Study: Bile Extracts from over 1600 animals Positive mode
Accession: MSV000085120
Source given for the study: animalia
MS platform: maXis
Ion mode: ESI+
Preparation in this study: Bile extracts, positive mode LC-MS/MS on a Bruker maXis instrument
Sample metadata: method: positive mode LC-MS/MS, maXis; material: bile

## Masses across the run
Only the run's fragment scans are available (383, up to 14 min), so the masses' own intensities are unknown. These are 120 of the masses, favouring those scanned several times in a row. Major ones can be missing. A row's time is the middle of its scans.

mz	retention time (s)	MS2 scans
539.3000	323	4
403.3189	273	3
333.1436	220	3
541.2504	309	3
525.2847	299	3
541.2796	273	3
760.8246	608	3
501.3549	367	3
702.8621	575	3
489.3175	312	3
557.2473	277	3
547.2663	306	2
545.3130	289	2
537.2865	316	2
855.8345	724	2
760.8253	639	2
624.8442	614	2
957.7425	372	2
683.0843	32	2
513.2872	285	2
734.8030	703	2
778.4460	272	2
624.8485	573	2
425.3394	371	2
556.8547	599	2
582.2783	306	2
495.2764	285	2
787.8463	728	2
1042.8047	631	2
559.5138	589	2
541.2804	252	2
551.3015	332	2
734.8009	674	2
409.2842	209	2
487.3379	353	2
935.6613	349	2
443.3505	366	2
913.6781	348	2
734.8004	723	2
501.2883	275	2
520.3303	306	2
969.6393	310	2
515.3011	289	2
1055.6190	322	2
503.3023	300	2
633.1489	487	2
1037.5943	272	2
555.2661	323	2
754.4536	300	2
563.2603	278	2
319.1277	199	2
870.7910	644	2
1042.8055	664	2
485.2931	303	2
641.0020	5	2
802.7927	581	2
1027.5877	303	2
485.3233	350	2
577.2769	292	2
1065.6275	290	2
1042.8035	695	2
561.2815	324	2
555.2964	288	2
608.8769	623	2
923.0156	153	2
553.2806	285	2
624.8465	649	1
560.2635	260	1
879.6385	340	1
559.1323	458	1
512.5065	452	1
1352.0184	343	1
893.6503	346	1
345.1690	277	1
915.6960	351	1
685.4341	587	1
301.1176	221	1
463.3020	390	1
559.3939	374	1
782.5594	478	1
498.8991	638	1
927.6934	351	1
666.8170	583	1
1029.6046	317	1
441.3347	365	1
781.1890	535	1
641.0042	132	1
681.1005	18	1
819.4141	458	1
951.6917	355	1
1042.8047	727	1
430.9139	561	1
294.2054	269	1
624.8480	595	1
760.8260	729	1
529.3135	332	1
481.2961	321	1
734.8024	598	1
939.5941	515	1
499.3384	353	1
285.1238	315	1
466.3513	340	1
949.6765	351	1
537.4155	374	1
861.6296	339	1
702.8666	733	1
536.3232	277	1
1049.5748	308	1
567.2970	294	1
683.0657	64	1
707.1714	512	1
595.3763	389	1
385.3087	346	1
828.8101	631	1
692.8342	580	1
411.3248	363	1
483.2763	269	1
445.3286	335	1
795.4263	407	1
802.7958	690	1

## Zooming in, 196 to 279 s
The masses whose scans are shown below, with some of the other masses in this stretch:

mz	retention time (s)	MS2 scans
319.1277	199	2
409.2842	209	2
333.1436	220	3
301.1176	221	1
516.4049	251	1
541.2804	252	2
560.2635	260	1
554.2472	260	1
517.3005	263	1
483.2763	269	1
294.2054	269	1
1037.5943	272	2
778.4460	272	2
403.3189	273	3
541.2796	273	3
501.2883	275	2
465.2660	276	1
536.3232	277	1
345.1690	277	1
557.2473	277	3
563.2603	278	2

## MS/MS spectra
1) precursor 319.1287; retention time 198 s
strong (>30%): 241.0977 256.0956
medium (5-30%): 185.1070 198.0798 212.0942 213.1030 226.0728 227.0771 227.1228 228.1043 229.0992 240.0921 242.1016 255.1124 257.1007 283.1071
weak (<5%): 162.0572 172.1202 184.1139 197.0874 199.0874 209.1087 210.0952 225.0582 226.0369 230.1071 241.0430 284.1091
Ion C16H19N2O5+, likely [M+H]+ of C16H18N2O5; structure open. (p = 0.93).
Chance of each structure for C16H18N2O5 [M+H]+: 9% C=CC1=C(C)C(O)(C=C2NC(=O)C(CCC(=O)O)=C2C)NC1=O; 8% C=CC1=C(C)C(=O)NC1(O)C=C1NC(=O)C(CCC(=O)O)=C1C; 5% C=CC1=C(C)C(=O)NC1=CC1(O)NC(=O)C(CCC(=O)O)=C1C; 78% something else
Fragment ions: 185.1070 = C12H13N2+; 213.1030 = C13H13N2O+; 241.0977 = C14H13N2O2+; 255.1124 = C15H15N2O2+; 256.0956 = C15H14NO3+; 283.1071 = C16H15N2O3+

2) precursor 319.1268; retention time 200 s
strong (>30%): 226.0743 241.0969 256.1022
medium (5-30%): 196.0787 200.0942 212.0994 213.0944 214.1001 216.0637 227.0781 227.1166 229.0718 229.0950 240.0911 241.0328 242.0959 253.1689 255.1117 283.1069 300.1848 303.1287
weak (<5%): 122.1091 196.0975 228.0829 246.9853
Ion C16H19N2O5+, likely [M+H]+ of C16H18N2O5; structure open. (p = 0.89).
Chance of each structure for C16H18N2O5 [M+H]+: 9% C=CC1=C(C)C(O)(C=C2NC(=O)C(CCC(=O)O)=C2C)NC1=O; 8% C=CC1=C(C)C(=O)NC1(O)C=C1NC(=O)C(CCC(=O)O)=C1C; 5% C=CC1=C(C)C(=O)NC1=CC1(O)NC(=O)C(CCC(=O)O)=C1C; 78% something else
Fragment ions: 196.0975 = C10H14NO3+; 216.0637 = C12H10NO3+; 227.1166 = C14H15N2O+; 229.0950 = C13H13N2O2+; 241.0969 = C14H13N2O2+; 255.1117 = C15H15N2O2+; 283.1069 = C16H15N2O3+

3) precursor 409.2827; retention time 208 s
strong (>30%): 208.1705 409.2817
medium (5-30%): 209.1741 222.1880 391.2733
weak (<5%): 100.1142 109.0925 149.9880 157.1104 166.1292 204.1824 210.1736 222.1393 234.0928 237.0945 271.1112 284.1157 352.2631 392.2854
Best ion formula, uncertain: C26H37N2O2+. (p = 0.73). Likely class: Quinolizidines.
Fragment ions: 208.1705 = C13H22NO+; 391.2733 = C26H35N2O+; 409.2817 = precursor

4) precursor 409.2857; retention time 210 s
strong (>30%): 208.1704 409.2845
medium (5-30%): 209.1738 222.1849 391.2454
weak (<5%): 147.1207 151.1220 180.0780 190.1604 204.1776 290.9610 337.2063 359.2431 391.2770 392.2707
Best ion formula, uncertain: C26H37N2O2+. (p = 0.73). Likely class: Quinolizidines.
Fragment ions: 208.1704 = C13H22NO+; 222.1849 = C14H24NO+; 391.2770 = C26H35N2O+; 409.2845 = precursor

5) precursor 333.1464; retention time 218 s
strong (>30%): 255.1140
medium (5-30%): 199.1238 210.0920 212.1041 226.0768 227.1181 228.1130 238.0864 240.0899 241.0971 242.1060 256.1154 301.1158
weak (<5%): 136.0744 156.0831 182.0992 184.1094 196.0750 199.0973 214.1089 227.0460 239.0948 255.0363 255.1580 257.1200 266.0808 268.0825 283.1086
Best ion formula, uncertain: C17H21N2O5+. Another ion of the same compound would help confirm this. (p = 0.64).
Fragment ions: 199.1238 = C13H15N2+; 210.0920 = C14H12NO+; 227.1181 = C14H15N2O+; 238.0864 = C15H12NO2+; 241.0971 = C14H13N2O2+; 255.1140 = C15H15N2O2+; 266.0808 = C16H12NO3+; 283.1086 = C16H15N2O3+; 301.1158 = C16H17N2O4+

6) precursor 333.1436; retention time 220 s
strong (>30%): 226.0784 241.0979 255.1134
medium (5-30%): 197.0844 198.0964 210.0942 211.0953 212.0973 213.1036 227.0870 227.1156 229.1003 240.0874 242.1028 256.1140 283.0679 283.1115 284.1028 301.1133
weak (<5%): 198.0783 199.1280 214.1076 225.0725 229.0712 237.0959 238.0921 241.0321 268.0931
Ion C17H21N2O5+, likely [M+H]+ of C17H20N2O5; structure open. (p = 0.91).
Fragment ions: 211.0953 = C11H15O4+; 213.1036 = C13H13N2O+; 240.0874 = C11H14NO5+; 241.0979 = C14H13N2O2+; 255.1134 = C15H15N2O2+

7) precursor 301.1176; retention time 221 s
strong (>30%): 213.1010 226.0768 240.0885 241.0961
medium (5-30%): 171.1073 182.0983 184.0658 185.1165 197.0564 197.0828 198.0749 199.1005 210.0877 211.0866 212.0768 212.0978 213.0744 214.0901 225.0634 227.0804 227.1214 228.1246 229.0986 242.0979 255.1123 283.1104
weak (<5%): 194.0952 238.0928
Ion C16H17N2O4+, likely [M+H]+ of C16H16N2O4; structure open. (p = 0.74).
Fragment ions: 194.0952 = C14H12N+; 197.0564 = C8H9N2O4+; 198.0749 = C9H12NO4+; 211.0866 = C13H11N2O+; 213.1010 = C13H13N2O+; 225.0634 = C13H9N2O2+; 229.0986 = C13H13N2O2+; 241.0961 = C14H13N2O2+; 255.1123 = C15H15N2O2+

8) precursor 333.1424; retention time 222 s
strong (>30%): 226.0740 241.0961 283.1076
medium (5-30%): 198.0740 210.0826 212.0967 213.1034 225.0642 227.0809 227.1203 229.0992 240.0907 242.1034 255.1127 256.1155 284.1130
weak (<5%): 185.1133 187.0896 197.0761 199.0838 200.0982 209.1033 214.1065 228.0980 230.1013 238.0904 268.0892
Ion C17H21N2O5+, likely [M+H]+ of C17H20N2O5; structure open. (p = 0.93).
Fragment ions: 198.0740 = C9H12NO4+; 213.1034 = C13H13N2O+; 227.0809 = C13H11N2O2+; 241.0961 = C14H13N2O2+; 242.1034 = C11H16NO5+; 255.1127 = C15H15N2O2+; 283.1076 = C16H15N2O3+

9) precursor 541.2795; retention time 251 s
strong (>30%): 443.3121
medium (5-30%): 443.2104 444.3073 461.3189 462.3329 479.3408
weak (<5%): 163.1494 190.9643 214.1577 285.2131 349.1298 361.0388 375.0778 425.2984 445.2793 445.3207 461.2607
C26H46O8S, [M+Na]+: CC(CCC(CCO)OS(=O)(=O)O)C1CCC2C3C(O)CC4CC(O)CCC4(C)C3CC(O)C12C or an isomer (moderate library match). Belongs to Lipids and lipid-like molecules > Steroids and steroid derivatives.
Fragment ions: 443.3121 = C26H44NaO4+; 461.3189 = C26H46NaO5+

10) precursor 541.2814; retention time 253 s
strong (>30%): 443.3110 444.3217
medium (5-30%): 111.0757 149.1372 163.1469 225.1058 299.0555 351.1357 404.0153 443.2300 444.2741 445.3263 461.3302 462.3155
Best ion formula, uncertain: C26H46NaO8S+. (p = 0.80). Likely class: Steroids and steroid derivatives.
Fragment ions: 299.0555 = C11H16NaO6S+; 443.3110 = C26H44NaO4+

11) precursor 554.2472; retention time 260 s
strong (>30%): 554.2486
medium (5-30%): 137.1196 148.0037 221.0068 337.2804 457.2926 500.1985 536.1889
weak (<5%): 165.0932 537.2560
Best ion formula, uncertain: C29H36N3O8+. This scan alone may not settle the call.

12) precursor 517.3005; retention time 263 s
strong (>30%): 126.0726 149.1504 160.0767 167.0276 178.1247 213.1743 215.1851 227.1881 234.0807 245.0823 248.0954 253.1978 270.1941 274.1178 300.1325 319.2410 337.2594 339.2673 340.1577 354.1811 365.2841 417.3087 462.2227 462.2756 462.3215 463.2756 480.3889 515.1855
Tentatively CC(CC(O)C(=O)NCCS(=O)(=O)O)C1CCC2C3C(O)CC4CC(O)CCC4(C)C3CCC12C or a related isomer (C26H45NO7S, [M+H]+). What was isolated is the M+1 isotope of that ion. (p = 0.60)

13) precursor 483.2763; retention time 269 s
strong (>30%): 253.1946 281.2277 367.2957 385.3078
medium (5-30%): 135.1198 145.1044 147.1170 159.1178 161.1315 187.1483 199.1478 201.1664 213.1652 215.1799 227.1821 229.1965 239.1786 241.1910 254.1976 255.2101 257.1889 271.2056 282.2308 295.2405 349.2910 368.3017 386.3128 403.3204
The ion is C26H43O6S+. (p = 1.00). Likely class: Steroids and steroid derivatives.
Fragment ions: 145.1044 = C8H17S+; 147.1170 = C11H15+; 159.1178 = C12H15+; 161.1315 = C12H17+; 187.1483 = C14H19+; 199.1478 = C15H19+; 201.1664 = C12H25S+; 215.1799 = C16H23+; 227.1821 = C14H27S+; 239.1786 = C18H23+; 253.1946 = C19H25+; 255.2101 = C19H27+; 257.1889 = C18H25O+; 271.2056 = C19H27O+; 295.2405 = C22H31+; 385.3078 = C26H41O2+; 403.3204 = C26H43O3+

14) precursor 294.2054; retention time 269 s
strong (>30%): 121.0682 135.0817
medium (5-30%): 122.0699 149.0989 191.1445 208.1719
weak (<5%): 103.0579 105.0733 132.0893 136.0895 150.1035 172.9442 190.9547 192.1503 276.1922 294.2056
The ion is C17H28NO3+. This scan alone may not settle the call. Some main peaks are unassigned, so the spectrum may be mixed.

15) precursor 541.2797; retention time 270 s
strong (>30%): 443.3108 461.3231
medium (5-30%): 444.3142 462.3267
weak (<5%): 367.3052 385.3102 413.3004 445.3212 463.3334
[M+Na]+ of C26H46O8S; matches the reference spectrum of CC(CCC(CCO)OS(=O)(=O)O)C1CCC2C3C(O)CC4CC(O)CCC4(C)C3CC(O)C12C. Compound class: Lipids and lipid-like molecules / Steroids and steroid derivatives.
Fragment ions: 413.3004 = C25H42NaO3+; 443.3108 = C26H44NaO4+; 461.3231 = C26H46NaO5+

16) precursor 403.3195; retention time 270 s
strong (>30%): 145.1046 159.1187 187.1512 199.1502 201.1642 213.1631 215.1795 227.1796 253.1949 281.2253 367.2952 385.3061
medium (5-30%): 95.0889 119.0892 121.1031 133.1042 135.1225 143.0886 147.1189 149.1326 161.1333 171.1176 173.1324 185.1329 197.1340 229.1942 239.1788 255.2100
The ion is C26H43O3+.

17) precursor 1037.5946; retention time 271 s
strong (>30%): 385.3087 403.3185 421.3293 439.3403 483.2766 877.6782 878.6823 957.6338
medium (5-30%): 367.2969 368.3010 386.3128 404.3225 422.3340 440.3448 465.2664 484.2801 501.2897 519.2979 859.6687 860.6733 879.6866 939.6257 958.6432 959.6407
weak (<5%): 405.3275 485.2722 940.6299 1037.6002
The ion is C52H93O16S2+. (p = 0.99). Likely class: Steroids and steroid derivatives.
Fragment ions: 367.2969 = C26H39O+; 385.3087 = C26H41O2+; 403.3185 = C26H43O3+; 421.3293 = C26H45O4+; 939.6257 = C52H91O12S+; 957.6338 = C52H93O13S+; 1037.6002 = precursor

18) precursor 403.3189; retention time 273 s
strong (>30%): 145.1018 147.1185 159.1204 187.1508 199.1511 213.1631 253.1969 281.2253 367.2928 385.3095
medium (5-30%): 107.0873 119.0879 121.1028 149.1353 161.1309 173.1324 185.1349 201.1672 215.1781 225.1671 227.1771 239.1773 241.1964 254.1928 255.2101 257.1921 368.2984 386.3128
Best ion formula, uncertain: C26H43O3+. Another ion of the same compound would help confirm this. Some main peaks are unassigned, so the spectrum may be mixed.

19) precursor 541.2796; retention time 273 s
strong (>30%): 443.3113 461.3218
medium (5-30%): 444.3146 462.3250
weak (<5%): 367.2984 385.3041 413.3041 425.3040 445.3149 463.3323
C26H46O8S, [M+Na]+, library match (level 2). SMILES CC(CCC(CCO)OS(=O)(=O)O)C1CCC2C3C(O)CC4CC(O)CCC4(C)C3CC(O)C12C. Belongs to Steroids and steroid derivatives.
Fragment ions: 443.3113 = C26H44NaO4+; 461.3218 = C26H46NaO5+

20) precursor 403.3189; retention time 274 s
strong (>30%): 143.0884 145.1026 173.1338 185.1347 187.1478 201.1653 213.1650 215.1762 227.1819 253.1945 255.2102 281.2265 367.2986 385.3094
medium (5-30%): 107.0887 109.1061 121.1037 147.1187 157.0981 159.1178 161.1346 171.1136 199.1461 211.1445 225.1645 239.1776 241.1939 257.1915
The ion is C26H43O3+. Some main peaks are unassigned, so the spectrum may be mixed.

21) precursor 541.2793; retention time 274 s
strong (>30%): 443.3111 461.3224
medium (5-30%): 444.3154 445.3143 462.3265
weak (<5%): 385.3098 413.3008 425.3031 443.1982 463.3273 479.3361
[M+Na]+ of C26H46O8S; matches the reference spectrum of CC(CCC(CCO)OS(=O)(=O)O)C1CCC2C3C(O)CC4CC(O)CCC4(C)C3CC(O)C12C. (Steroids and steroid derivatives).
Fragment ions: 413.3008 = C25H42NaO3+; 425.3031 = C23H46NaO3S+; 443.3111 = C26H44NaO4+; 461.3224 = C26H46NaO5+

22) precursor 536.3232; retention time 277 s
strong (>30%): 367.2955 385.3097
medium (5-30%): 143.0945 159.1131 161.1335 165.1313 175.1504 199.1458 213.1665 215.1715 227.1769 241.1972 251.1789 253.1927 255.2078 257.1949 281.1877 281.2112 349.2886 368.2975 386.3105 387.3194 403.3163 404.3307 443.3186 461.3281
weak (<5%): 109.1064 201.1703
Elutes with scan 15, and together they fit one molecule, C26H46O8S, as [M+Na]+ there and [M+NH4]+ here. [M+NH4]+ of C26H46O8S; probably CC(CCC(CCO)OS(=O)(=O)O)C1CCC2C3C(O)CC4CC(O)CCC4(C)C3CC(O)C12C or a near isomer. (p = 0.85). Likely class: Steroids and steroid derivatives.
Chance of each structure for C26H46O8S [M+NH4]+: 42% CC(CCC(CCO)OS(=O)(=O)O)C1CCC2C3C(O)CC4CC(O)CCC4(C)C3CC(O)C12C; 4% CC(CCC(O)CCOS(=O)(=O)O)C1CCC2C3C(O)CC4CC(O)CCC4(C)C3CC(O)C12C (in silico); 54% something else
Fragment ions: 161.1335 = C12H17+; 175.1504 = C10H23S+; 213.1665 = C13H25S+; 227.1769 = C17H23+; 241.1972 = C15H29S+; 251.1789 = C19H23+; 253.1927 = C19H25+; 255.2078 = C19H27+; 257.1949 = C15H29OS+; 281.1877 = C20H25O+; 281.2112 = C17H29O3+; 349.2886 = C23H41S+; 385.3097 = C23H45O2S+; 443.3186 = C25H47O4S+; 461.3281 = C25H49O5S+

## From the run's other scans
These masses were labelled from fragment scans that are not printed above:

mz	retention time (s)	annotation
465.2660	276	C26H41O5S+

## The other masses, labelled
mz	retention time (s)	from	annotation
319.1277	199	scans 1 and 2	probably C16H18N2O5 [M+H]+
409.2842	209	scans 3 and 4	tentatively C26H37N2O2+
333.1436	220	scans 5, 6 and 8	probably C17H20N2O5 [M+H]+
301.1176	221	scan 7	probably C16H16N2O4 [M+H]+
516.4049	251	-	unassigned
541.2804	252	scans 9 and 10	tentatively CC(CCC(CCO)OS(=O)(=O)O)C1CCC2C3C(O)CC4CC(O)CCC4(C)C3CC(O)C12C or an isomer, C26H46O8S [M+Na]+
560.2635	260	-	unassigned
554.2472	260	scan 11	tentatively C29H36N3O8+
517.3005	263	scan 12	perhaps an isotope peak of C26H46NO7S+
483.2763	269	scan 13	C26H43O6S+
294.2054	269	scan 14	probably C17H28NO3+ (the spectrum may be mixed)
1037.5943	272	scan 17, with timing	probably [2M+H]+ of the molecule that gives 536.3232 (C26H46O8S)
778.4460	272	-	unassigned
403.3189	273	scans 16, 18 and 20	probably C26H43O3+
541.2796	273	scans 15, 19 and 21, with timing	probably [M+Na]+ of the molecule that gives 536.3232 (C26H46O8S)
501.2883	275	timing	probably [M+H-H2O]+ of the molecule that gives 536.3232 (C26H46O8S)
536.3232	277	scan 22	likely CC(CCC(CCO)OS(=O)(=O)O)C1CCC2C3C(O)CC4CC(O)CCC4(C)C3CC(O)C12C or an isomer, C26H46O8S [M+NH4]+
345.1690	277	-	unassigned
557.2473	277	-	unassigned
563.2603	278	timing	probably [M+2Na-H]+ of the molecule that gives 536.3232 (C26H46O8S)

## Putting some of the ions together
- At 277 s, 5 masses probably come from one molecule, likely CC(CCC(CCO)OS(=O)(=O)O)C1CCC2C3C(O)CC4CC(O)CCC4(C)C3CC(O)C12C or an isomer (C26H46O8S): 536.3232 [M+NH4]+, 541.2796 [M+Na]+, 501.2883 [M+H-H2O]+, 563.2603 [M+2Na-H]+ and 1037.5943 [2M+H]+.